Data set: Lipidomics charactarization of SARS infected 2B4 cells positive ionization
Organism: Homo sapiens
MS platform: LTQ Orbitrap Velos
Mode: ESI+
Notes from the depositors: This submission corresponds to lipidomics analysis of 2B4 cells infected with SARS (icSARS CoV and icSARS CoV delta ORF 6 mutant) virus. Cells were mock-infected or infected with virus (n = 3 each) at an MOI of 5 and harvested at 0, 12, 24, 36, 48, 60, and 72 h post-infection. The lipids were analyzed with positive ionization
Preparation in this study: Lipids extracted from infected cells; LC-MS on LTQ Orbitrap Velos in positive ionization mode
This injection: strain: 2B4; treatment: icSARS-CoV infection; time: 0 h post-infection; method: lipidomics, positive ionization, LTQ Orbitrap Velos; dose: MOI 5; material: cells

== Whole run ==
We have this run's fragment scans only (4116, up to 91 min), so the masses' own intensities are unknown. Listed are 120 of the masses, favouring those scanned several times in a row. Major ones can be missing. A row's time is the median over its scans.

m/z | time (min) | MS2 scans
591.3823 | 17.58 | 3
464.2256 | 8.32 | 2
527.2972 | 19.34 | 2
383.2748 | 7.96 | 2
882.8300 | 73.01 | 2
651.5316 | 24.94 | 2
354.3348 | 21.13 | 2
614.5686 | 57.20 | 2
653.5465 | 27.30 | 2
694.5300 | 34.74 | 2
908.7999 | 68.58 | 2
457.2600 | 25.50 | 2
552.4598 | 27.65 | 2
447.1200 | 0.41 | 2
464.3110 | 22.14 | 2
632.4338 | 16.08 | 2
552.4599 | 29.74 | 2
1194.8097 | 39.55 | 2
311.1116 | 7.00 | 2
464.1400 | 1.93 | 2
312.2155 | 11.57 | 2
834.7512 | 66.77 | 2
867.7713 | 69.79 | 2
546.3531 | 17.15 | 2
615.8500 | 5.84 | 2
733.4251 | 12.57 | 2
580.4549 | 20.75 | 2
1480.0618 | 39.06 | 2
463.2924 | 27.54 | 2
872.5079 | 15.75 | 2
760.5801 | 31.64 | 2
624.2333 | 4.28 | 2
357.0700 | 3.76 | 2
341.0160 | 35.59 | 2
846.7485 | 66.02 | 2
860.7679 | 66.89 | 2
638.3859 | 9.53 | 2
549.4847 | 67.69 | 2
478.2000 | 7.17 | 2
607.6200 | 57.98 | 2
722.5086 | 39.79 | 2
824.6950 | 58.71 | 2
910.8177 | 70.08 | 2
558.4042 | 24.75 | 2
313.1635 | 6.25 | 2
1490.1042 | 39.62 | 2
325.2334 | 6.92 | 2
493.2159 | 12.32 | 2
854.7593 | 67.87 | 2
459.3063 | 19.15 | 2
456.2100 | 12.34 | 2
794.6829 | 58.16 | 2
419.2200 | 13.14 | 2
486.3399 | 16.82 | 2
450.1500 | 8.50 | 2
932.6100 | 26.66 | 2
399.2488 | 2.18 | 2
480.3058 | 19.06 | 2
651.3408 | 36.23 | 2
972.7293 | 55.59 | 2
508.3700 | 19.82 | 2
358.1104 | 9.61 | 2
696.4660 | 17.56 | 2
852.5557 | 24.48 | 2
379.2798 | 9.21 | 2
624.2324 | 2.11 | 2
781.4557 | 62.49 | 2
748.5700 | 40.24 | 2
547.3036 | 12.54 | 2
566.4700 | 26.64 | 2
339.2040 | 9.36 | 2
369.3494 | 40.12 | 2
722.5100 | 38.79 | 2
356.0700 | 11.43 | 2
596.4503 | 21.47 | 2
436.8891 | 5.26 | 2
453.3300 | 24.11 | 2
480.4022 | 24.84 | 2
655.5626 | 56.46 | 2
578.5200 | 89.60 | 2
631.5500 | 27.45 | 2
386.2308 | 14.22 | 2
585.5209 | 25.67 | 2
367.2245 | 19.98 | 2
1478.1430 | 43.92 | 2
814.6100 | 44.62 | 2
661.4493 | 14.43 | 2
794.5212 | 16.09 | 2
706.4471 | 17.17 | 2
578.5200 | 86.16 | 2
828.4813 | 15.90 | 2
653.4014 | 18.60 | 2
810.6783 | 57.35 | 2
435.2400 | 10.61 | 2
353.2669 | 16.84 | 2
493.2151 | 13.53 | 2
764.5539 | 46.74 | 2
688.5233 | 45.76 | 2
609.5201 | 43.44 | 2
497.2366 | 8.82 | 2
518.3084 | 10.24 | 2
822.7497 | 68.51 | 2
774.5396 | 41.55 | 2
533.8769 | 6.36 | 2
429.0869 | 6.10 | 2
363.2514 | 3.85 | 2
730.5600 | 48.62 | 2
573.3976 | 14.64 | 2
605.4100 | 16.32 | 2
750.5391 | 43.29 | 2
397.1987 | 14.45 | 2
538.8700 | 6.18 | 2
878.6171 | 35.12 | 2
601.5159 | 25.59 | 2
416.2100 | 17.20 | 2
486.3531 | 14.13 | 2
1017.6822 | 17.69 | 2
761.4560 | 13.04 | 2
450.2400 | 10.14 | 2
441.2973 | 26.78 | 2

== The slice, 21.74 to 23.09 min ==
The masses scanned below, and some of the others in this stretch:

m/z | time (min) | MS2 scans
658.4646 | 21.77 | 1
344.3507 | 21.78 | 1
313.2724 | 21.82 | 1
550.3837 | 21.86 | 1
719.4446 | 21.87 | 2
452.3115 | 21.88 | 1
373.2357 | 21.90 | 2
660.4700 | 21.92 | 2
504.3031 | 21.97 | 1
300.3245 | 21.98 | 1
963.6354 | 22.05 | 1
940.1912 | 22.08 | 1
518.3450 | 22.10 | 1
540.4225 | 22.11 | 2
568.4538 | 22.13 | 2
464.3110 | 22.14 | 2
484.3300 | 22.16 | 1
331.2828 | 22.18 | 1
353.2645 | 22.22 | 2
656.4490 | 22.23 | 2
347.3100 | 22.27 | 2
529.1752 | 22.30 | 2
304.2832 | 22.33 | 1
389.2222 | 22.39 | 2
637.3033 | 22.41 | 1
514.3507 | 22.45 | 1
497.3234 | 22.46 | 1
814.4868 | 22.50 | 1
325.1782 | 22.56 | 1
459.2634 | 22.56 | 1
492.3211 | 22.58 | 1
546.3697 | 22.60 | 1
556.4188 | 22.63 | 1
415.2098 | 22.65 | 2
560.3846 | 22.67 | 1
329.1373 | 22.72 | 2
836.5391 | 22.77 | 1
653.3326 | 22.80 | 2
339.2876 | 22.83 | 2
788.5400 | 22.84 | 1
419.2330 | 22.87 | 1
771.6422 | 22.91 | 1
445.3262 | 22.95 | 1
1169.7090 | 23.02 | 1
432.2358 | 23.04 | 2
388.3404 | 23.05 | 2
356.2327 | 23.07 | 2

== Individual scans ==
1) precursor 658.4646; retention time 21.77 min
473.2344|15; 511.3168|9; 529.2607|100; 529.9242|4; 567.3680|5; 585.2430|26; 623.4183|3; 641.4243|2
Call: The ion is C39H64NO7+. This scan alone may not settle the call. Much of the strong signal is not assigned to this ion.

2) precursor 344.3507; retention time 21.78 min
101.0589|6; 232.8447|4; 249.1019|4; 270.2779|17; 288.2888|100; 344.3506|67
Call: Ion formula probably C21H46NO2+.
Assigned peaks: 101.0589: C5H9O2+; 270.2779: C17H36NO+ loss of C4H10O; 288.2888: C17H38NO2+ loss of C4H8; 344.3506: C21H46NO2+ precursor

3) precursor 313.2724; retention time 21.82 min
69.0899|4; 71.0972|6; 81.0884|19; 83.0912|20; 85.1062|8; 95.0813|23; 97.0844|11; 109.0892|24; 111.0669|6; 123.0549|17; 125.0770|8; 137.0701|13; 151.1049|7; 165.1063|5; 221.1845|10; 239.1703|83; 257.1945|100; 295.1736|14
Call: The ion is C19H37O3+. This scan alone may not settle the call. Much of the strong signal is not assigned to this ion.

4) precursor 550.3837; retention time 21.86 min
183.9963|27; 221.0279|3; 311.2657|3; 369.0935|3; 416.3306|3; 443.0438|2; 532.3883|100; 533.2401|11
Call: Ion formula probably C28H57NO7P+. This scan alone may not settle the call. Much of the strong signal is not assigned to this ion.

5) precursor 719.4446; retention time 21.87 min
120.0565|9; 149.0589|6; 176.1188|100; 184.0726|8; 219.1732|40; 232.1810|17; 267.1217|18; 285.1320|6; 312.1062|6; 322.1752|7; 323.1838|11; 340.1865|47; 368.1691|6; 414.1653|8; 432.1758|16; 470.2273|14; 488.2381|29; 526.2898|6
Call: Formula candidates: C39H63N2O10+ 0.19.

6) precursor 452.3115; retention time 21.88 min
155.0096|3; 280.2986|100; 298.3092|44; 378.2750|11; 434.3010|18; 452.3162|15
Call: A weak lead: LPE O-17:1, C22H46NO6P, [M+H]+. This scan alone may not settle the call.
Assigned peaks: 280.2986: C19H38N+ loss of C3H9O6P; 298.3092: C19H40NO+ loss of C3H7O5P; 378.2750: C19H41NO4P+ loss of C3H6O2; 434.3010: C22H45NO5P+ loss of H2O; 452.3162: C22H47NO6P+ precursor

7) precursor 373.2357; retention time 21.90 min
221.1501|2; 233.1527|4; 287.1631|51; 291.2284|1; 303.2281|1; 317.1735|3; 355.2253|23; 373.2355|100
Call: The ion is C23H33O4+.
Assigned peaks: 233.1527: C15H21O2+ loss of C8H12O2; 287.1631: C18H23O3+ loss of C5H10O; 317.1735: C19H25O4+ loss of C4H8; 355.2253: C23H31O3+ loss of H2O; 373.2355: C23H33O4+ precursor

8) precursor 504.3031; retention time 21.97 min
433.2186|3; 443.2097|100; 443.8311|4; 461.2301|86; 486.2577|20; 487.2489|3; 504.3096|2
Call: Ion formula probably C23H48NNaO7P+. This scan alone may not settle the call. Much of the strong signal is not assigned to this ion.

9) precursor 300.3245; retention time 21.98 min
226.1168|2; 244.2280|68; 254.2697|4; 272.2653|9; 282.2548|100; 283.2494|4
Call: The ion is C19H42NO+. This scan alone may not settle the call. Much of the strong signal is not assigned to this ion.

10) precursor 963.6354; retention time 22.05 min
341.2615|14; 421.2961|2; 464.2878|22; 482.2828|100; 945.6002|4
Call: Ion formula probably C46H97N2O14P2+. This scan alone may not settle the call.

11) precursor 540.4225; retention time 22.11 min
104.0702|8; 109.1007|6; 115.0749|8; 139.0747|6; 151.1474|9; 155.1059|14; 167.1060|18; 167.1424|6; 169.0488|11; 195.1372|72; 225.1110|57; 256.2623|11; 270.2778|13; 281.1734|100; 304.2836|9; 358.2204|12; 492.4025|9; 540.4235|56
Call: Ion formula probably C31H58NO6+.
Assigned peaks: 104.0702: C4H10NO2+; 109.1007: C8H13+; 115.0749: C6H11O2+; 139.0747: C8H11O2+; 151.1474: C11H19+; 155.1059: C9H15O2+; 167.1060: C10H15O2+; 167.1424: C11H19O+; 169.0488: C8H9O4+; 195.1372: C12H19O2+; 225.1110: C12H17O4+; 256.2623: C16H34NO+; 270.2778: C17H36NO+; 281.1734: C16H25O4+; 304.2836: C17H38NO3+; 358.2204: C18H32NO6+ loss of C13H26; 492.4025: C30H54NO4+ loss of CH4O2; 540.4235: C31H58NO6+ precursor

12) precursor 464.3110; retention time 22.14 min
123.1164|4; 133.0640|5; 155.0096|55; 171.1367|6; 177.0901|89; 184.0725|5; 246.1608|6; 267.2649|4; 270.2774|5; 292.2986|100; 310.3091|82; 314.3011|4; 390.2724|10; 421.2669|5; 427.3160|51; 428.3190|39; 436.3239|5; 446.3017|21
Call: Ion C23H47NO6P+, likely [M+H]+ of C23H46NO6P; structure open. Likely class: Glycerophospholipids.
Assigned peaks: 133.0640: C9H9O+; 155.0096: C3H8O5P+; 171.1367: C10H19O2+; 177.0901: C11H13O2+; 184.0725: C5H15NO4P+; 270.2774: C17H36NO+ loss of C6H11O5P; 292.2986: C20H38N+ loss of C3H9O6P; 310.3091: C20H40NO+ loss of C3H7O5P; 446.3017: C23H45NO5P+ loss of H2O

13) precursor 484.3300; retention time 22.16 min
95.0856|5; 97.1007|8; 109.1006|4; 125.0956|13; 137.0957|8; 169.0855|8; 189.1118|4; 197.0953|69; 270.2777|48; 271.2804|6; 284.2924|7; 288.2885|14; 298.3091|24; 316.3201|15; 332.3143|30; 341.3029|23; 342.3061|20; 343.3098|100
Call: Low-mass fragments fit 137.0957 C9H13O+, 125.0956 C8H13O+, 97.1007 C7H13+.

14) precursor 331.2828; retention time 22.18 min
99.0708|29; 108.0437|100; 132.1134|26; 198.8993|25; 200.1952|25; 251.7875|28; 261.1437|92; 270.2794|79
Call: Ion formula probably C19H39O4+. This scan alone may not settle the call.

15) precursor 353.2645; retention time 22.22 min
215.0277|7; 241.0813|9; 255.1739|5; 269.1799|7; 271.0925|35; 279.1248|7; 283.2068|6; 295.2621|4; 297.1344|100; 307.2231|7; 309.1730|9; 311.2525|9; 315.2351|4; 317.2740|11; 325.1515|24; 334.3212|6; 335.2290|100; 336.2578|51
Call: The ion is C19H38NaO4+. This ion alone may not settle the call. Much of the strong signal is not assigned to this ion.

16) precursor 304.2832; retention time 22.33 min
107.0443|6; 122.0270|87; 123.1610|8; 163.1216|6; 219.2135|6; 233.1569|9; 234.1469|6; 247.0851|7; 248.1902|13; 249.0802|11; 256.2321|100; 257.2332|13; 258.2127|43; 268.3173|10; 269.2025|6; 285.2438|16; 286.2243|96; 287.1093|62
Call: The ion is C17H38NO3+. This scan alone may not settle the call. Much of the strong signal is not assigned to this ion.

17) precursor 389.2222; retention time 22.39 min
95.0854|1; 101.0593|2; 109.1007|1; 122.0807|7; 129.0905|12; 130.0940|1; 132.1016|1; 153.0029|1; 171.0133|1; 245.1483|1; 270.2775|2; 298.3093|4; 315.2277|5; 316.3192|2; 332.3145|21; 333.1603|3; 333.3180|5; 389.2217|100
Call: Neutral losses: C4H8 to 333.1603. Low-mass fragments fit 132.1016 C6H14NO2+, 129.0905 C7H13O2+, 122.0807 C4H12NO3+, 101.0593 C5H9O2+.

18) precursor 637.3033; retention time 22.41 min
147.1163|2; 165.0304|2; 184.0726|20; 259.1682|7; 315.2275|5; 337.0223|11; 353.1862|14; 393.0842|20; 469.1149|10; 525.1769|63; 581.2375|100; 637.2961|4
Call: Ion formula probably C33H51O8P2+. This scan alone may not settle the call.
Assigned peaks: 259.1682: C17H23O2+; 337.0223: C11H15O8P2+; 353.1862: C19H30O4P+; 393.0842: C15H23O8P2+; 469.1149: C21H27O8P2+ loss of C12H24; 525.1769: C25H35O8P2+ loss of C8H16; 637.2961: C33H51O8P2+ precursor

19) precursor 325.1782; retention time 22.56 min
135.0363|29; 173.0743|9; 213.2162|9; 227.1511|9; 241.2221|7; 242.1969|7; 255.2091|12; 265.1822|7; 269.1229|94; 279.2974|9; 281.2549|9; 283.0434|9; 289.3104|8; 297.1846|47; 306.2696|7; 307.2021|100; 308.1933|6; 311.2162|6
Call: Ion formula probably C21H25O3+. This scan alone may not settle the call. Much of the strong signal is not assigned to this ion.

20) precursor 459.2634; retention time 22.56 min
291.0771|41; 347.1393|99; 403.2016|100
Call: Ion formula probably C27H40O4P+.
Assigned peaks: 291.0771: C15H16O4P+ loss of C12H24; 347.1393: C19H24O4P+ loss of C8H16; 403.2016: C23H32O4P+ loss of C4H8

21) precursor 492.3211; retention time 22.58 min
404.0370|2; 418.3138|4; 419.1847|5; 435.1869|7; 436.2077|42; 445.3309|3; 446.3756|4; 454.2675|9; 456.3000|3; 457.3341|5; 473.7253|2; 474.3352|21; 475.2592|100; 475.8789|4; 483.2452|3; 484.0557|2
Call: The ion is C28H47NO4P+. This ion alone may not settle the call. Much of the strong signal is not assigned to this ion.

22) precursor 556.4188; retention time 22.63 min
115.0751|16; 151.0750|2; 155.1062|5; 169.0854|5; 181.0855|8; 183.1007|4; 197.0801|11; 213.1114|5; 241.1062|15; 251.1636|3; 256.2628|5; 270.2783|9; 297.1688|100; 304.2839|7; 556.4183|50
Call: Ion formula probably C31H58NO7+.
Assigned peaks: 115.0751: C6H11O2+; 155.1062: C9H15O2+; 169.0854: C9H13O3+; 181.0855: C10H13O3+; 183.1007: C10H15O3+; 197.0801: C10H13O4+; 213.1114: C11H17O4+; 241.1062: C12H17O5+; 256.2628: C16H34NO+; 270.2783: C17H36NO+; 297.1688: C16H25O5+; 304.2839: C17H38NO3+; 556.4183: C31H58NO7+ precursor

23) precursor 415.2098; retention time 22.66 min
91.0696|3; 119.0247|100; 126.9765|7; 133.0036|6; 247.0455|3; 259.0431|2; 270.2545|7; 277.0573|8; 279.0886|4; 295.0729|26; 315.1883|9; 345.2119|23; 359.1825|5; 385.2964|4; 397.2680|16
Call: Ion formula probably C24H31O6+. This scan alone may not settle the call. Much of the strong signal is not assigned to this ion.

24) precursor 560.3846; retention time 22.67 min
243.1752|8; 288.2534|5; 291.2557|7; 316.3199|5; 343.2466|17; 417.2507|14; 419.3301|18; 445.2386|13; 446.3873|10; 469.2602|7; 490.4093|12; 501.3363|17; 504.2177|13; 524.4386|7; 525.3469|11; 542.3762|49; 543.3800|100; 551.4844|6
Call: Neutral losses: H2O to 542.3762, H2O + NH3 to 525.3469.

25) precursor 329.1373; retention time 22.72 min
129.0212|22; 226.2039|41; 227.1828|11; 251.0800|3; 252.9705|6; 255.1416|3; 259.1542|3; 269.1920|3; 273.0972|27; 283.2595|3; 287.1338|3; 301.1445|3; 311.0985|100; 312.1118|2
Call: Ion formula probably C19H21O5+. This scan alone may not settle the call. Much of the strong signal is not assigned to this ion.

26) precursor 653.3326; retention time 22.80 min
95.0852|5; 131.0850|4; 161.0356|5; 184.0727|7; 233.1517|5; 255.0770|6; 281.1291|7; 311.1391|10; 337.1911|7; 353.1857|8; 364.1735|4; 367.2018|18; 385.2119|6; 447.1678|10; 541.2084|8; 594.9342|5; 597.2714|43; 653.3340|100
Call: Ion formula probably C34H55O8P2+.
Assigned peaks: 95.0852: C7H11+; 131.0850: C10H11+; 161.0356: C6H10O3P+; 233.1517: C15H21O2+; 255.0770: C12H16O4P+; 281.1291: C15H22O3P+; 311.1391: C16H24O4P+; 337.1911: C19H30O3P+; 353.1857: C19H30O4P+; 367.2018: C20H32O4P+; 385.2119: C20H34O5P+; 447.1678: C20H33O7P2+; 541.2084: C26H39O8P2+ loss of C8H16; 597.2714: C30H47O8P2+ loss of C4H8; 653.3340: C34H55O8P2+ precursor

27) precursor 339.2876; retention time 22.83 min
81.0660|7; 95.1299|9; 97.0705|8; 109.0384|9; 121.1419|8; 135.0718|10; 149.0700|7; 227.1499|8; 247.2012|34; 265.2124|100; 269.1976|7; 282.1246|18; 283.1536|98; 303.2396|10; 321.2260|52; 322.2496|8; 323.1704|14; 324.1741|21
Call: Ion formula probably C21H39O3+. This scan alone may not settle the call. Much of the strong signal is not assigned to this ion.

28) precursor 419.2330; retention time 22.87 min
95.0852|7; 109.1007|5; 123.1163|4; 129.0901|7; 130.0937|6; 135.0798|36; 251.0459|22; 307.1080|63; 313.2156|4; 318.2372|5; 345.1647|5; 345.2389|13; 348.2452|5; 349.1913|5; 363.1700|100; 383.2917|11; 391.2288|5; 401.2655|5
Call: Ion C24H36O4P+, likely [M+H]+ of C24H35O4P; structure open.
Assigned peaks: 95.0852: C7H11+; 109.1007: C8H13+; 123.1163: C9H15+; 135.0798: C9H11O+; 251.0459: C12H12O4P+ loss of C12H24; 307.1080: C16H20O4P+ loss of C8H16; 349.1913: C20H30O3P+ loss of C4H6O; 363.1700: C20H28O4P+ loss of C4H8

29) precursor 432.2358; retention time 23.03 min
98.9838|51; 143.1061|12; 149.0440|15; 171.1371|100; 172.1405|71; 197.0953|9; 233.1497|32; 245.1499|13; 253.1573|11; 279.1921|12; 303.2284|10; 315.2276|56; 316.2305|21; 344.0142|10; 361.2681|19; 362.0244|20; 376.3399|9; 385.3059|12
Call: Low-mass fragments fit 149.0440 C5H9O5+, 143.1061 C8H15O2+.

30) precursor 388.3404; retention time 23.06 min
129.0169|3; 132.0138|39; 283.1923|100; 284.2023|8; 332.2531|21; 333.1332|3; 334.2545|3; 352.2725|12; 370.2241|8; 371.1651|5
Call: The ion is C22H46NO4+. This scan alone may not settle the call. Much of the strong signal is not assigned to this ion.

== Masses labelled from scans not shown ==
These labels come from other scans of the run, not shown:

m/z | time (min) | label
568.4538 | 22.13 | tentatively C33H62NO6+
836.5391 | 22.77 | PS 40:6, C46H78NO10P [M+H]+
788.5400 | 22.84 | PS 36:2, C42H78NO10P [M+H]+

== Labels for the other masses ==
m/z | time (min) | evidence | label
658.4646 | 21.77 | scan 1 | probably C39H64NO7+ (the spectrum may be mixed)
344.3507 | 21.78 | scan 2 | tentatively C21H46NO2+
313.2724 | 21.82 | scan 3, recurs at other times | probably C19H37O3+ (the spectrum may be mixed) (perhaps background, or a peak's tail)
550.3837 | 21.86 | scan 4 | tentatively C28H57NO7P+ (the spectrum may be mixed)
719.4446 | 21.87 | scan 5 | unknown
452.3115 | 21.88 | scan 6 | tentatively LPE O-17:1, C22H46NO6P [M+H]+
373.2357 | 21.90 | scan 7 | C23H33O4+
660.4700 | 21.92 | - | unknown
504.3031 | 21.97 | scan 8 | tentatively C23H48NNaO7P+ (the spectrum may be mixed)
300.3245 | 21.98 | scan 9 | probably C19H42NO+ (the spectrum may be mixed)
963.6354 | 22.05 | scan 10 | tentatively C46H97N2O14P2+
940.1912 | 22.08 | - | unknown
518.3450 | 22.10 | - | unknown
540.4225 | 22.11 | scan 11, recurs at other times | tentatively C31H58NO6+ (perhaps background, or a peak's tail)
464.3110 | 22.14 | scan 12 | probably C23H46NO6P [M+H]+
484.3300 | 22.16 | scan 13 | unknown
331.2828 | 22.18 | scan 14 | tentatively C19H39O4+
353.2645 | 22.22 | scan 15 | probably C19H38NaO4+ (the spectrum may be mixed)
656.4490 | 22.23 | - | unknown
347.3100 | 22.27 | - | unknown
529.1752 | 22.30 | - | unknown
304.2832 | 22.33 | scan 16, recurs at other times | probably C17H38NO3+ (the spectrum may be mixed) (perhaps background, or a peak's tail)
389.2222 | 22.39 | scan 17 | unknown
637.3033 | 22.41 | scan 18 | tentatively C33H51O8P2+
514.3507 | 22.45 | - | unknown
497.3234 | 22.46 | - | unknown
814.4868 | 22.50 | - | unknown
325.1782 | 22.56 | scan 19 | tentatively C21H25O3+ (the spectrum may be mixed)
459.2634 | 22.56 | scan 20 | tentatively C27H40O4P+
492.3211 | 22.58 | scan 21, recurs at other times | probably C28H47NO4P+ (the spectrum may be mixed) (perhaps background, or a peak's tail)
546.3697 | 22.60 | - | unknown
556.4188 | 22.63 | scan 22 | tentatively C31H58NO7+
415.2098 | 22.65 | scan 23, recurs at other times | tentatively C24H31O6+ (the spectrum may be mixed) (perhaps background, or a peak's tail)
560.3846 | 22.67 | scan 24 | unknown
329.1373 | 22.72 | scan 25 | tentatively C19H21O5+ (the spectrum may be mixed)
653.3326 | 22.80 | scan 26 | tentatively C34H55O8P2+
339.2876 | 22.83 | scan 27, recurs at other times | tentatively C21H39O3+ (the spectrum may be mixed) (perhaps background, or a peak's tail)
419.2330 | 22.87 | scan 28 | probably C24H35O4P [M+H]+
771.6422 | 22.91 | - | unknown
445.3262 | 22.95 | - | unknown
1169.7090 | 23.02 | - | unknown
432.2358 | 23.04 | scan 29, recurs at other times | unknown (perhaps background, or a peak's tail)
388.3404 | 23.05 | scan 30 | probably C22H46NO4+ (the spectrum may be mixed)
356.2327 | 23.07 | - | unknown